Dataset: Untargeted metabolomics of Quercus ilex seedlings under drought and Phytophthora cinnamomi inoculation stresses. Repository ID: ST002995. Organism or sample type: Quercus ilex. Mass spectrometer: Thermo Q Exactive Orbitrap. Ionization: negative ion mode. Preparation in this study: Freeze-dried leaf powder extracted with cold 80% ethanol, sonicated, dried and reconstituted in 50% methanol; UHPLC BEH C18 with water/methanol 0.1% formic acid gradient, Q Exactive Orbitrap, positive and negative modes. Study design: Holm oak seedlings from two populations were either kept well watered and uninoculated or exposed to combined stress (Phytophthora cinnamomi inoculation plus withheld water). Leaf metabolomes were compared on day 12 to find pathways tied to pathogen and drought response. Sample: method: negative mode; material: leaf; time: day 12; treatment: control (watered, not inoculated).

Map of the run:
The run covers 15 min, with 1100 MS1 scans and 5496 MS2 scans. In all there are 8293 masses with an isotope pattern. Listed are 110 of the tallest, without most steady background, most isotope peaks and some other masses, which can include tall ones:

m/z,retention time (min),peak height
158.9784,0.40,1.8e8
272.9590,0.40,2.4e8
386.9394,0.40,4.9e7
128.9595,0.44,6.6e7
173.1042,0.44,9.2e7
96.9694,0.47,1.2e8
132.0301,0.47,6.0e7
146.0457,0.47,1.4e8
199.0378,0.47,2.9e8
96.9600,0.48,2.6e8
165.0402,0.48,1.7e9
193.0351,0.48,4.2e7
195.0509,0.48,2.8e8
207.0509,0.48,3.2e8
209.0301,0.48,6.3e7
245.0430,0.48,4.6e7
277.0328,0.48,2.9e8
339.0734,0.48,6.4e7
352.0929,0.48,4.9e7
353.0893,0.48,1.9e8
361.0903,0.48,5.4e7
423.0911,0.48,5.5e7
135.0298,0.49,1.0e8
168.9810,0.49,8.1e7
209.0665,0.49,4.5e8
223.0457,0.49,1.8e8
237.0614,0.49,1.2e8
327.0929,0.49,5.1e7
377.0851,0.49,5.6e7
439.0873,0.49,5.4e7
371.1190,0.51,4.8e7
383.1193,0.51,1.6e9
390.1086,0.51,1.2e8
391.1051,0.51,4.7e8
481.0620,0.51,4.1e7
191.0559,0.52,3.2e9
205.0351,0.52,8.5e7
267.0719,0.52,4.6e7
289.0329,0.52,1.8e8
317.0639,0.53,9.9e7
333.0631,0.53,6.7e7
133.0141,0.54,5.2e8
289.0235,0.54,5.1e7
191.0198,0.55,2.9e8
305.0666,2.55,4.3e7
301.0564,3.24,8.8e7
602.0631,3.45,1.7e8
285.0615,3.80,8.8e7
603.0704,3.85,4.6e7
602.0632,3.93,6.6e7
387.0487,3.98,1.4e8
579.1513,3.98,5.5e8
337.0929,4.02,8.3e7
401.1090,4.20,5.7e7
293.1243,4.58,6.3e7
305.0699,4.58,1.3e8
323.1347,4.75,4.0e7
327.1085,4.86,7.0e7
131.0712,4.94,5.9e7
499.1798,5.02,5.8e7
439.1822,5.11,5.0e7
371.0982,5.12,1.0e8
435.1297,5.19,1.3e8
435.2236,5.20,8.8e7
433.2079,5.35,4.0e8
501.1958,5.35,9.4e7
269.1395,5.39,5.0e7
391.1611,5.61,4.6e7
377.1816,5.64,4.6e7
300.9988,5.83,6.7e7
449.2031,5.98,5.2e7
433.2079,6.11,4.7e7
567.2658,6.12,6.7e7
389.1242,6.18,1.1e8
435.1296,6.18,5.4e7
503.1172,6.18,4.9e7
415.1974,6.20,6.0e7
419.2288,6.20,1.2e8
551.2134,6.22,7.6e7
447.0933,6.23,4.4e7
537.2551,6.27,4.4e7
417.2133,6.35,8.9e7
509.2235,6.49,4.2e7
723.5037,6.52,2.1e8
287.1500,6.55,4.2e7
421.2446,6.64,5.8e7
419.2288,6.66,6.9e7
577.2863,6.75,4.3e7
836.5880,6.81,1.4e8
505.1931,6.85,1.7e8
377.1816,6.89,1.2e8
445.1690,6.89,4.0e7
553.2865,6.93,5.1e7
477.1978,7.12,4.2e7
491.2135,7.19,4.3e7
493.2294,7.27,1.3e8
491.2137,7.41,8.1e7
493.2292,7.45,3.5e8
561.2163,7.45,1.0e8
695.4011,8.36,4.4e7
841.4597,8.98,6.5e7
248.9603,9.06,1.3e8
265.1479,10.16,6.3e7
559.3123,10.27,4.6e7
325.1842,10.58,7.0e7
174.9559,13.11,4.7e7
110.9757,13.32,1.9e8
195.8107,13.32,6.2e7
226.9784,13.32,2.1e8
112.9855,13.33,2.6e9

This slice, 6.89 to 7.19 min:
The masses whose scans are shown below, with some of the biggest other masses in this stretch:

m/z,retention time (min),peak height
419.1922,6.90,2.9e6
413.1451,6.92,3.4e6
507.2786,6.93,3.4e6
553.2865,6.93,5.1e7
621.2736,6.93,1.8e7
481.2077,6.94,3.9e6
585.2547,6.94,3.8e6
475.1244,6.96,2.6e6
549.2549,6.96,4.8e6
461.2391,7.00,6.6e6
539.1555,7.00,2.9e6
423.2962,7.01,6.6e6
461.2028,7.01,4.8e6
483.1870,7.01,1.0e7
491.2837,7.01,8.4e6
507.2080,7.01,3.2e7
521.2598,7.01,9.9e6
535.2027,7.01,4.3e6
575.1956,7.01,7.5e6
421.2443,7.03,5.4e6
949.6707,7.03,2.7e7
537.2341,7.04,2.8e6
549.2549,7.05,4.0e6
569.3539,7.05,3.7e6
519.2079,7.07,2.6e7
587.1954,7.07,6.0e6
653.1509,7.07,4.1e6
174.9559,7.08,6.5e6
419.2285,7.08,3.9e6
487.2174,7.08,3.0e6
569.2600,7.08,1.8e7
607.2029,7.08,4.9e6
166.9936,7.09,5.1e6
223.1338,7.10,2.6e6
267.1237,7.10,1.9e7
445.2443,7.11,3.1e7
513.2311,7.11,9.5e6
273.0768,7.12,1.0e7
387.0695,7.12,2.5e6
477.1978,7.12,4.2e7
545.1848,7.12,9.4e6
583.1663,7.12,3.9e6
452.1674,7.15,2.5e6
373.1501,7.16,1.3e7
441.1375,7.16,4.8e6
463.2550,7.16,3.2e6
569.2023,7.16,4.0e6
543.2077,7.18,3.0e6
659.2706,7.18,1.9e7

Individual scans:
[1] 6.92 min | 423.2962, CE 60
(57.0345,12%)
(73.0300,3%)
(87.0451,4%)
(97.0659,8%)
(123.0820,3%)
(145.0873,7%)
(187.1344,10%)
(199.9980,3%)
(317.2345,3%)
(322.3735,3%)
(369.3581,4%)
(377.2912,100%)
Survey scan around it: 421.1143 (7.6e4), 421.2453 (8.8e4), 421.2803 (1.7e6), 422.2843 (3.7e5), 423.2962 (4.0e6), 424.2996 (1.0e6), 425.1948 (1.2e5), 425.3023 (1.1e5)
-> Composition C21H43O8-; not identified further.
Annotated peaks:
377.2912 C20H41O6- (CH2O2 lost)
187.1344 C10H19O3-
145.0873 C7H13O3-
97.0659 C6H9O-
57.0345 C3H5O-

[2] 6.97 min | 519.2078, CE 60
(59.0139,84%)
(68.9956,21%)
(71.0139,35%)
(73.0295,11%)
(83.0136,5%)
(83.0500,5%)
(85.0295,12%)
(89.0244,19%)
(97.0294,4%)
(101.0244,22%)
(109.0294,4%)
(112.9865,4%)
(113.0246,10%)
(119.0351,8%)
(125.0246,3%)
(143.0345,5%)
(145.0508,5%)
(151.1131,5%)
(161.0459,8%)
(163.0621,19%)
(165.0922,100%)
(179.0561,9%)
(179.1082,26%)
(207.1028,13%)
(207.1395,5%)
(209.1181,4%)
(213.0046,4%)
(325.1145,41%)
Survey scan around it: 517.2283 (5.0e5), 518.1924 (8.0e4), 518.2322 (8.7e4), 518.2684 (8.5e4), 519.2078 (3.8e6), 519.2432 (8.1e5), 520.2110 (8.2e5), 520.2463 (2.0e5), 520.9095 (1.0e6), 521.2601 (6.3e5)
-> C23H35O13-; most likely C22H34O11 as [M+HCOO]-. No structure assigned.
Annotated peaks:
325.1145 C12H21O10-
213.0046 C8H5O7-
209.1181 C12H17O3-
207.1395 C13H19O2-
207.1028 C12H15O3-
179.1082 C11H15O2-
179.0561 C6H11O6-
165.0922 C10H13O2-
163.0621 C6H11O5-
161.0459 C6H9O5-
151.1131 C10H15O-
145.0508 C6H9O4-
143.0345 C6H7O4-
119.0351 C4H7O4-
113.0246 C5H5O3-
109.0294 C6H5O2-
101.0244 C4H5O3-
89.0244 C3H5O3-
85.0295 C4H5O2-
83.0500 C5H7O-
83.0136 C4H3O2-
73.0295 C3H5O2-
71.0139 C3H3O2-
59.0139 C2H3O2-

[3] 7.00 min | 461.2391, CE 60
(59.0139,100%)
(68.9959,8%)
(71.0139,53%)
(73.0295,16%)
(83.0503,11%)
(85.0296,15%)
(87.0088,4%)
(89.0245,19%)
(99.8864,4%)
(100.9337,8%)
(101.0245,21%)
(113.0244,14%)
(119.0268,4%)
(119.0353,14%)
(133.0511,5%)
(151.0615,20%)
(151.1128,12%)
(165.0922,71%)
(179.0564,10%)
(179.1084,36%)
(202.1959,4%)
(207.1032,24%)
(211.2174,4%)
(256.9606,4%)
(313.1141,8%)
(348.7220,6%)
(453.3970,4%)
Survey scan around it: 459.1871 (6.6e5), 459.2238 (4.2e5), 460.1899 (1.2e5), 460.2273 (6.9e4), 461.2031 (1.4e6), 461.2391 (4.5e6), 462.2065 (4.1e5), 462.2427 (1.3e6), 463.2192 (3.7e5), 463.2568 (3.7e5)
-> Tentative composition C22H37O10-.
Annotated peaks:
313.1141 C11H21O10-
207.1032 C12H15O3-
179.1084 C11H15O2-
179.0564 C6H11O6-
165.0922 C10H13O2-
151.1128 C10H15O-
151.0615 C5H11O5-
133.0511 C5H9O4-
119.0353 C4H7O4-
113.0244 C5H5O3-
101.0245 C4H5O3-
89.0245 C3H5O3-
87.0088 C3H3O3-
85.0296 C4H5O2-
83.0503 C5H7O-
73.0295 C3H5O2-
71.0139 C3H3O2-
59.0139 C2H3O2-

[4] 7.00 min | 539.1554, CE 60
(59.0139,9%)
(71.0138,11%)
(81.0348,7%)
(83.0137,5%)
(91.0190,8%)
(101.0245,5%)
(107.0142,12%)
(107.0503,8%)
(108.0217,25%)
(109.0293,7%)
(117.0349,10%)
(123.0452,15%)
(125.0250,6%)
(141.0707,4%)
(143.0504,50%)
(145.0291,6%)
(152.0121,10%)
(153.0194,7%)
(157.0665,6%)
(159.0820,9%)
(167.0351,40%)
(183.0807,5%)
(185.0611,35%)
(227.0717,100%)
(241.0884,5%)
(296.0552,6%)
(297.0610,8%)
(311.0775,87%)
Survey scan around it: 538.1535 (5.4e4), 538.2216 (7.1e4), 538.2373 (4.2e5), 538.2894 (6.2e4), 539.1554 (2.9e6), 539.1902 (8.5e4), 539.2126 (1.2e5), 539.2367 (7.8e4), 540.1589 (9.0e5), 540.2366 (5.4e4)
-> Composition C28H27O11-; not identified further. Class: Stilbenes.
Annotated peaks:
311.0775 C14H15O8-
297.0610 C13H13O8-
227.0717 C14H11O3-
185.0611 C12H9O2-
167.0351 C8H7O4-
159.0820 C11H11O-
157.0665 C11H9O-
153.0194 C7H5O4-
145.0291 C9H5O2-
143.0504 C10H7O-
141.0707 C11H9-
125.0250 C6H5O3-
123.0452 C7H7O2-
117.0349 C8H5O-
109.0293 C6H5O2-
108.0217 C6H4O2-•
107.0503 C7H7O-
101.0245 C4H5O3-
83.0137 C4H3O2-
81.0348 C5H5O-
71.0138 C3H3O2-
59.0139 C2H3O2-

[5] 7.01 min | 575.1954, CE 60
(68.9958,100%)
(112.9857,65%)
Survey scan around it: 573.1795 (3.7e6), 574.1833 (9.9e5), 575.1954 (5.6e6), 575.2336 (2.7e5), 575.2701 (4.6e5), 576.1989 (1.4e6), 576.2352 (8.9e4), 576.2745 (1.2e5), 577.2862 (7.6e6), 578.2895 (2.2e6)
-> Composition C23H36NaO15-; not identified further. Another ion of the same compound would help confirm this.
Annotated peaks:
112.9857 C2H2NaO4-
68.9958 CH2NaO2-

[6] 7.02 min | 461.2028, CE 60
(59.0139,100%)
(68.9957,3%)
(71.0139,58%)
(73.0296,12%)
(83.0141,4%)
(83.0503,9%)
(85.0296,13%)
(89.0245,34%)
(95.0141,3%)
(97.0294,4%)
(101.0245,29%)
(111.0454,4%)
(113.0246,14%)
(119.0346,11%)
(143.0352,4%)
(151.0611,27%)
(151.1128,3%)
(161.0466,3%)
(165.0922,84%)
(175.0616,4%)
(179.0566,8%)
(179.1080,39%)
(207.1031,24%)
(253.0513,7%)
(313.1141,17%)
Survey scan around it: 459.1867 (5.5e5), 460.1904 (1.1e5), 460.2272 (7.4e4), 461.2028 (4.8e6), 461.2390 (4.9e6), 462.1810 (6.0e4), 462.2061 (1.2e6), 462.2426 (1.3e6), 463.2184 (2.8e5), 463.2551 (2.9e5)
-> Composition C21H33O11-; not identified further.
Annotated peaks:
313.1141 C11H21O10-
253.0513 C15H9O4-
207.1031 C12H15O3-
179.1080 C11H15O2-
179.0566 C6H11O6-
165.0922 C10H13O2-
151.0611 C5H11O5-
119.0346 C4H7O4-
113.0246 C5H5O3-
101.0245 C4H5O3-
97.0294 C5H5O2-
89.0245 C3H5O3-
85.0296 C4H5O2-
83.0503 C5H7O-
83.0141 C4H3O2-
73.0296 C3H5O2-
71.0139 C3H3O2-
59.0139 C2H3O2-

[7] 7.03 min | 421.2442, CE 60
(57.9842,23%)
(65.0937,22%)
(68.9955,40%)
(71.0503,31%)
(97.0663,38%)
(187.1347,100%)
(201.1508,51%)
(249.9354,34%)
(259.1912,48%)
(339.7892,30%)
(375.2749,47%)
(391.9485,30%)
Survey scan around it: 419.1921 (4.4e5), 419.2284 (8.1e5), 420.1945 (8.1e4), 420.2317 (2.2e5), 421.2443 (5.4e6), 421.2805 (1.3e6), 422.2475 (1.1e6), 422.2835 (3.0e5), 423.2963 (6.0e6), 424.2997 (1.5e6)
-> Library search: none. No confident formula. Neutral losses: C6H10O5 to 259.1912. By mass alone: 97.0663 C6H9O-, 71.0503 C4H7O-.

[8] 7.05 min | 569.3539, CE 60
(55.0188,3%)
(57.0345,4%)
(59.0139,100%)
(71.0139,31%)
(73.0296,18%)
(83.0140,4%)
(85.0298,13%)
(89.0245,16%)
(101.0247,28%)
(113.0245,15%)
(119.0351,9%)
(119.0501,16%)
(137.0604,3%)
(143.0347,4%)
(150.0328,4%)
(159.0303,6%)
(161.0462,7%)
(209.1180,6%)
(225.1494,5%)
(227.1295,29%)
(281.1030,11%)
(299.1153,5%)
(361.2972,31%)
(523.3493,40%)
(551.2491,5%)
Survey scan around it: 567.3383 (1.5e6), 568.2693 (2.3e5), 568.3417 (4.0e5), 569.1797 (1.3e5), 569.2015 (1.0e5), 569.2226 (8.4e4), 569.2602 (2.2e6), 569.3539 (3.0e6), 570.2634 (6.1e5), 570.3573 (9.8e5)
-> Composition C27H53O12-; not identified further.
Annotated peaks:
523.3493 C26H51O10- (CH2O2 lost)
361.2972 C20H41O5-
281.1030 C14H17O6-
227.1295 C12H19O4-
225.1494 C13H21O3-
209.1180 C12H17O3-
161.0462 C6H9O5-
159.0303 C6H7O5-
119.0501 C8H7O-
119.0351 C4H7O4-
113.0245 C5H5O3-
101.0247 C4H5O3-
89.0245 C3H5O3-
85.0298 C4H5O2-
83.0140 C4H3O2-
73.0296 C3H5O2-
71.0139 C3H3O2-
59.0139 C2H3O2-
57.0345 C3H5O-

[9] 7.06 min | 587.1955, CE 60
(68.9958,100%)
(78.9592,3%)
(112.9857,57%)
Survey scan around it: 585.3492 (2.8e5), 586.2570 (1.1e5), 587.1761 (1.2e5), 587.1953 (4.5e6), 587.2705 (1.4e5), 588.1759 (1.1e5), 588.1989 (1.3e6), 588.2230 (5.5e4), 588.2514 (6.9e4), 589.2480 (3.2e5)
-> Appears at about the same time as scan 2, and the two masses fit one molecule, C22H34O11, as [M+HCOO]- there and [M+HCOO+HCOONa]- here. So this ion is probably C24H36NaO15-.
Annotated peaks:
112.9857 C2H2NaO4-
68.9958 CH2NaO2-

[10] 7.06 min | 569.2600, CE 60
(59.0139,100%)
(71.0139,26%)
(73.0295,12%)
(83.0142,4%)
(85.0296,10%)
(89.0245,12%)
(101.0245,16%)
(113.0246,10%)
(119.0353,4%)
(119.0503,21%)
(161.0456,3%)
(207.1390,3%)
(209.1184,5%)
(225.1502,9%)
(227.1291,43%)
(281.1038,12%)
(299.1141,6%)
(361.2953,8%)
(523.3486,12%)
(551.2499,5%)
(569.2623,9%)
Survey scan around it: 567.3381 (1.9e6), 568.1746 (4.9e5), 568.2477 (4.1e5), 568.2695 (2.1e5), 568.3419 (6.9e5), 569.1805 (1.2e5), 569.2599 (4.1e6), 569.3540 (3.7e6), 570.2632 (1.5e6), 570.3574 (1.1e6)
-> C28H41O12-; most likely C28H42O12 as [M-H]-. No structure assigned.
Annotated peaks:
569.2623 precursor
551.2499 C28H39O11- (H2O lost)
299.1141 C14H19O7-
281.1038 C14H17O6-
227.1291 C12H19O4-
225.1502 C13H21O3-
209.1184 C12H17O3-
119.0503 C8H7O-
113.0246 C5H5O3-
101.0245 C4H5O3-
89.0245 C3H5O3-
85.0296 C4H5O2-
83.0142 C4H3O2-
73.0295 C3H5O2-
71.0139 C3H3O2-
59.0139 C2H3O2-

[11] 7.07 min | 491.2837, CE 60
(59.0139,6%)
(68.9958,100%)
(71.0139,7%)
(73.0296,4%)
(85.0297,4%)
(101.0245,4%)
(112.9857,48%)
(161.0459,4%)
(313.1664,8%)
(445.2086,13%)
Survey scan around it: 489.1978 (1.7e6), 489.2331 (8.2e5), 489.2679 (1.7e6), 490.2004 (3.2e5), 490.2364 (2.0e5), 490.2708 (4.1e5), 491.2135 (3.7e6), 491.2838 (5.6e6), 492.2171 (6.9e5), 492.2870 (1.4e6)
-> Tentative composition C22H44NaO10-. Another ion of the same compound would help confirm this.
Annotated peaks:
112.9857 C2H2NaO4-
101.0245 C4H5O3-
85.0297 C4H5O2-
71.0139 C3H3O2-
68.9958 CH2NaO2-
59.0139 C2H3O2-

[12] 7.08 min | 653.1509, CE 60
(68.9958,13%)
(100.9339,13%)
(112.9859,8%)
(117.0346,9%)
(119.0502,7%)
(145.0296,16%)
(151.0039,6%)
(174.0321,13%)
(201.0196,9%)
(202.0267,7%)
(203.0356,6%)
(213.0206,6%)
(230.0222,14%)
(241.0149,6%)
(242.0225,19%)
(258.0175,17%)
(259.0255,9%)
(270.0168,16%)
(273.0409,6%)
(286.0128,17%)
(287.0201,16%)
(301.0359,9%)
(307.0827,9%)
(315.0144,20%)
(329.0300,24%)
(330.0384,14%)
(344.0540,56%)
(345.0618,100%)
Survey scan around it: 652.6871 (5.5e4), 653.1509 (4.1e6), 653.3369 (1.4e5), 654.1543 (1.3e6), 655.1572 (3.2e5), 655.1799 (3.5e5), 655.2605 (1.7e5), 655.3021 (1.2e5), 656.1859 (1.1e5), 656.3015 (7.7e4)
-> C32H29O15-; most likely C32H30O15 as [M-H]-. No structure assigned.
Annotated peaks:
345.0618 C17H13O8-
344.0540 C17H12O8-•
330.0384 C16H10O8-•
329.0300 C16H9O8-
307.0827 C15H15O7-
301.0359 C15H9O7-
273.0409 C14H9O6-
259.0255 C13H7O6-
203.0356 C11H7O4-
174.0321 C10H6O3-•
145.0296 C9H5O2-
119.0502 C8H7O-
117.0346 C8H5O-
Possible structures for C32H30O15 [M-H]- (probability):
COc1cc(-c2oc3cc(O)cc(O)c3c(=O)c2OC2OC(CO)C(OC(=O)C=Cc3ccc(O)cc3)C(O)C2O)cc(OC)c1O, p=9%
COc1cc(-c2oc3cc(O)cc(O)c3c(=O)c2OC2OC(COC(=O)C=Cc3ccc(O)cc3)C(O)C(O)C2O)cc(OC)c1O (in silico), p=8%
not listed, p=83%

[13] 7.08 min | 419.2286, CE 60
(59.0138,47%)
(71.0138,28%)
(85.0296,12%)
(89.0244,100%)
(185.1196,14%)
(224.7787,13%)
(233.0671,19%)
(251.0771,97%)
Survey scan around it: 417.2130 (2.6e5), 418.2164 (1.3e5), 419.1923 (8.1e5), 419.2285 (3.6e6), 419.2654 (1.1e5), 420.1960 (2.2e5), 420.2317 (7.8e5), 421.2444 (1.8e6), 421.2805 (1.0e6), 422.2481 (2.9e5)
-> Tentative composition C20H35O9-.
Annotated peaks:
251.0771 C9H15O8-
233.0671 C9H13O7-
89.0244 C3H5O3-
85.0296 C4H5O2-
71.0138 C3H3O2-
59.0138 C2H3O2-

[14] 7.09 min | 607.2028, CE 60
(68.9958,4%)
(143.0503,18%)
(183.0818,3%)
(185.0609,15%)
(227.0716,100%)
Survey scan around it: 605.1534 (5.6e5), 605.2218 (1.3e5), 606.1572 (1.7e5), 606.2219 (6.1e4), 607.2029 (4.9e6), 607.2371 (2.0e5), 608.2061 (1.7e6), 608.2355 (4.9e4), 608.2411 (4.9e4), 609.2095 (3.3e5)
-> Tentative composition C29H35O14-.
Annotated peaks:
227.0716 C14H11O3-
185.0609 C12H9O2-
143.0503 C10H7O-

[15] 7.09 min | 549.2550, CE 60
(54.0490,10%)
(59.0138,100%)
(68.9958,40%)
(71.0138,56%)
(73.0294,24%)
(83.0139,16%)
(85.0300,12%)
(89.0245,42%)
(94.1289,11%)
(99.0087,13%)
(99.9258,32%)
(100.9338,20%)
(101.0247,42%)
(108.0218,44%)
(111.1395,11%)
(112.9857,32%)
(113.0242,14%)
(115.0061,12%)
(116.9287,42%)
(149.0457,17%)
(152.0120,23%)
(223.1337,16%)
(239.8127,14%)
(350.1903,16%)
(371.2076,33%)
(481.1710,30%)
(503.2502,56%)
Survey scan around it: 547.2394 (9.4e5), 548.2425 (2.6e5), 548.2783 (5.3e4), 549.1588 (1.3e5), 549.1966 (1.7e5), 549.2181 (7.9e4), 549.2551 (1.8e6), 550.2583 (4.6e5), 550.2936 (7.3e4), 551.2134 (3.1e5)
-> Tentative composition C25H41O13-.
Annotated peaks:
503.2502 C24H39O11- (CH2O2 lost)
371.2076 C19H31O7-
223.1337 C13H19O3-
152.0120 C7H4O4-•
149.0457 C5H9O5-
113.0242 C5H5O3-
108.0218 C6H4O2-•
101.0247 C4H5O3-
99.0087 C4H3O3-
89.0245 C3H5O3-
85.0300 C4H5O2-
83.0139 C4H3O2-
73.0294 C3H5O2-
71.0138 C3H3O2-
59.0138 C2H3O2-

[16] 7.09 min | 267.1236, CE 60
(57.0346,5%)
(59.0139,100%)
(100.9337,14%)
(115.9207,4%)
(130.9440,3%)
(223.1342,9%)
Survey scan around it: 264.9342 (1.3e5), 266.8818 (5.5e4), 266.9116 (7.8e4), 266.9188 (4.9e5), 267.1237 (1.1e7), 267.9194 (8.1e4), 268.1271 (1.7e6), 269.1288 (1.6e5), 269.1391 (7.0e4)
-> C14H19O5-; most likely C14H20O5 as [M-H]-. No structure assigned.
Annotated peaks:
223.1342 C13H19O3- (CO2 lost)
59.0139 C2H3O2-
57.0346 C3H5O-

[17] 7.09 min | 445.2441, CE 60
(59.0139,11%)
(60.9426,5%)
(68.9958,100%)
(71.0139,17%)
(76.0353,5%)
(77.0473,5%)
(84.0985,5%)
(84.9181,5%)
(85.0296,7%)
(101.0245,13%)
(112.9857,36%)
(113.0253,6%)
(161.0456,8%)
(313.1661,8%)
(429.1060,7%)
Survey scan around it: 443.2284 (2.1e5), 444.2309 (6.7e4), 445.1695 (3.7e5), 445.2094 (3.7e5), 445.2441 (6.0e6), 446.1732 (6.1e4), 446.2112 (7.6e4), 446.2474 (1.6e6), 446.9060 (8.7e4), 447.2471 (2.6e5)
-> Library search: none. No confident formula. By mass alone: 161.0456 C6H9O5-, 101.0245 C4H5O3-, 85.0296 C4H5O2-, 71.0139 C3H3O2-, 59.0139 C2H3O2-.

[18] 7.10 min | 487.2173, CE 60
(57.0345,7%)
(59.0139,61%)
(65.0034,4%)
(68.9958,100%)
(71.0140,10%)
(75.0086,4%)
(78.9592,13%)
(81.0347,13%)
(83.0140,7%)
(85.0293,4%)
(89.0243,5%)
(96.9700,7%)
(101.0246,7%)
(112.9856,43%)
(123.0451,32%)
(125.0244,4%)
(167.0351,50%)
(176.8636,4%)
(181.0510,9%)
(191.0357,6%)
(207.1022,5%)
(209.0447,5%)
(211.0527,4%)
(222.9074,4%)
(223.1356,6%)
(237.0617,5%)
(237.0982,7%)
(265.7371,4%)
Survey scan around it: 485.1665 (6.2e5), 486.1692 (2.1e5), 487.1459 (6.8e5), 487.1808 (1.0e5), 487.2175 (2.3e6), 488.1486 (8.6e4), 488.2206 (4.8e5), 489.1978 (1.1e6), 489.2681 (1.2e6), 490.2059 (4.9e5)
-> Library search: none. No confident formula. By mass alone: 123.0451 C7H7O2-, 101.0246 C4H5O3-, 89.0243 C3H5O3-, 83.0140 C4H3O2-, 81.0347 C5H5O-, 71.0140 C3H3O2-, 59.0139 C2H3O2-, 57.0345 C3H5O-.

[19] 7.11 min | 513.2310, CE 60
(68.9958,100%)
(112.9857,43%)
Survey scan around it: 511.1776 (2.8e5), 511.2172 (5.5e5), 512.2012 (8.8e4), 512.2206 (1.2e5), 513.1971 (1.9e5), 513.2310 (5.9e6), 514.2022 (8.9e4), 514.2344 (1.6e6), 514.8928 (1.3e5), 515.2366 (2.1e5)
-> Tentative composition C23H38NaO11-. Another ion of the same compound would help confirm this.
Annotated peaks:
112.9857 C2H2NaO4-
68.9958 CH2NaO2-

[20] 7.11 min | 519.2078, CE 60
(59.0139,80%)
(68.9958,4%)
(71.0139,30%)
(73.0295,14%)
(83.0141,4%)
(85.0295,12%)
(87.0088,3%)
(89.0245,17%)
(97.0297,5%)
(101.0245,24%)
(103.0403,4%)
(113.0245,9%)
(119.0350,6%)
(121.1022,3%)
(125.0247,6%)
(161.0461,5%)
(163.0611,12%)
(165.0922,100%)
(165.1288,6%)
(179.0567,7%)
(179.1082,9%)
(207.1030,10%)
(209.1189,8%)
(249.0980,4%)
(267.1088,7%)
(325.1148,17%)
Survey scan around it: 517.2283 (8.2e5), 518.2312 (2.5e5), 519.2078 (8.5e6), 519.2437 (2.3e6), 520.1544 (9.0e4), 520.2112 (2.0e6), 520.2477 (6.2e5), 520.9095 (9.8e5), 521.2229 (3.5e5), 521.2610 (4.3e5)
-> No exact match. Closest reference: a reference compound, CC(CCc1ccc(O)cc1)OC1OC(COC2OCC(O)(CO)C2O)C(O)C(O)C1O ([M+HCOO]- 505.1927), shifted by +14.0157 (+CH2). That gives C22H34O11 ([M+HCOO]-). The formula is firmer than the structure.
Annotated peaks:
179.1082 C11H15O2-
165.1288 C11H17O-
165.0922 C10H13O2-
161.0461 C6H9O5-
125.0247 C6H5O3-
119.0350 C4H7O4-
113.0245 C5H5O3-
103.0403 C4H7O3-
101.0245 C4H5O3-
97.0297 C5H5O2-
89.0245 C3H5O3-
87.0088 C3H3O3-
85.0295 C4H5O2-
83.0141 C4H3O2-
73.0295 C3H5O2-
71.0139 C3H3O2-
59.0139 C2H3O2-

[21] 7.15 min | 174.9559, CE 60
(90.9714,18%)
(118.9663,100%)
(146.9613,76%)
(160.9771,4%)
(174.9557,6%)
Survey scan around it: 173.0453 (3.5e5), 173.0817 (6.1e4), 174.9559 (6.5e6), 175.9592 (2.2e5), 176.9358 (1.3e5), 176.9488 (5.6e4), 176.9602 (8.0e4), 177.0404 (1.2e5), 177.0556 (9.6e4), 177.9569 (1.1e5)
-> Probably not a sample metabolite as such: calcium adduct ion, CaC3H3O6-.

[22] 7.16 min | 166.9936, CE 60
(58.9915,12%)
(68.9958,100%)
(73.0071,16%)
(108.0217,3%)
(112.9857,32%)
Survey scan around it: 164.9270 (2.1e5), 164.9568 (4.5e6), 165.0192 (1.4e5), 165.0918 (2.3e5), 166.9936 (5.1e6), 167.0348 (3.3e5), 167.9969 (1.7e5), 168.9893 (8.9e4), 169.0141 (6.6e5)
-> [M-H]- of C3H2F6O, probably Hexafluoro-2-propanol, OC(C(F)(F)F)C(F)(F)F.
Annotated peaks:
68.9958 CF3- (C2HF3O lost)
Possible structures for C3H2F6O [M-H]- (probability):
Hexafluoro-2-propanol, OC(C(F)(F)F)C(F)(F)F, p=72%
not listed, p=28%

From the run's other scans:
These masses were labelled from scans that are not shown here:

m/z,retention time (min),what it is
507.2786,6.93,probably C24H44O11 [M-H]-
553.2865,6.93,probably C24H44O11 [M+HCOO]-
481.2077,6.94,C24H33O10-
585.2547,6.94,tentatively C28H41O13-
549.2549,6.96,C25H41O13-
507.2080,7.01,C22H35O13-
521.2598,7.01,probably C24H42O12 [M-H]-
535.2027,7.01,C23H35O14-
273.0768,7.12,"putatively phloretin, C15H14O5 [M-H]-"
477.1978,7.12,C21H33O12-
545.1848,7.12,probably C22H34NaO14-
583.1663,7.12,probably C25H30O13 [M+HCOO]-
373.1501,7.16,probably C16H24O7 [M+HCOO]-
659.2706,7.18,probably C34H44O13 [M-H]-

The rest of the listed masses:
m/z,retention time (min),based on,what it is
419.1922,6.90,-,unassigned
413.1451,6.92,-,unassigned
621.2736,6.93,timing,probably [M+HCOO+HCOONa]- of the molecule that gives 553.2865 (C24H44O11)
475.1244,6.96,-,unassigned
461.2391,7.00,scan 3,tentatively C22H37O10-
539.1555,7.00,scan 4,C28H27O11-
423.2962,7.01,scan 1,C21H43O8-
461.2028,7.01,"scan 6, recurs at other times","C21H33O11- (perhaps background, or a peak's tail)"
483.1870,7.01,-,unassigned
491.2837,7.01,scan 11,tentatively C22H44NaO10-
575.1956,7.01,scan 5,probably C23H36NaO15-
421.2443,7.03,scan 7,unassigned
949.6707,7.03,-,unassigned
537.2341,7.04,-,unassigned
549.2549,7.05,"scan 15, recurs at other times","tentatively C25H41O13- (perhaps background, or a peak's tail)"
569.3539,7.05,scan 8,C27H53O12-
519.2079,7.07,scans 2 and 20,probably C22H34O11 [M+HCOO]-
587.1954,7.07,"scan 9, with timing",probably [M+HCOO+HCOONa]- of the molecule that gives 519.2079 (C22H34O11)
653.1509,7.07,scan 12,probably C32H30O15 [M-H]-
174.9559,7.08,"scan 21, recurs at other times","probably a calcium adduct ion (perhaps background, or a peak's tail)"
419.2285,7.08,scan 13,tentatively C20H35O9-
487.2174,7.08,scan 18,unassigned
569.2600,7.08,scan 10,probably C28H42O12 [M-H]-
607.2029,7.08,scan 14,tentatively C29H35O14-
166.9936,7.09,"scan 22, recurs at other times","likely Hexafluoro-2-propanol, C3H2F6O [M-H]- (perhaps background, or a peak's tail)"
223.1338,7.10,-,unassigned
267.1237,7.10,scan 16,probably C14H20O5 [M-H]-
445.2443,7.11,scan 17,unassigned
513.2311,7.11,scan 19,tentatively C23H38NaO11-
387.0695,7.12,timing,probably [M+CF3COO]- of the molecule that gives 273.0768 (putatively phloretin)
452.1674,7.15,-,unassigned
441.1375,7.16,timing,probably [M+HCOO+HCOONa]- of the molecule that gives 373.1501 (C16H24O7)
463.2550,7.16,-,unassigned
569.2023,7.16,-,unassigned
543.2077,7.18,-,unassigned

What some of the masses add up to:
- At 6.93 min, 2 masses probably come from one molecule, C24H44O11: 553.2865 [M+HCOO]- and 621.2736 [M+HCOO+HCOONa]-.
- At 7.07 min, 2 masses probably come from one molecule, C22H34O11: 519.2079 [M+HCOO]- and 587.1954 [M+HCOO+HCOONa]-.
- At 7.12 min, 2 masses probably come from one molecule, putatively phloretin (C15H14O5): 273.0768 [M-H]- and 387.0695 [M+CF3COO]-.
- At 7.16 min, 2 masses probably come from one molecule, C16H24O7: 373.1501 [M+HCOO]- and 441.1375 [M+HCOO+HCOONa]-.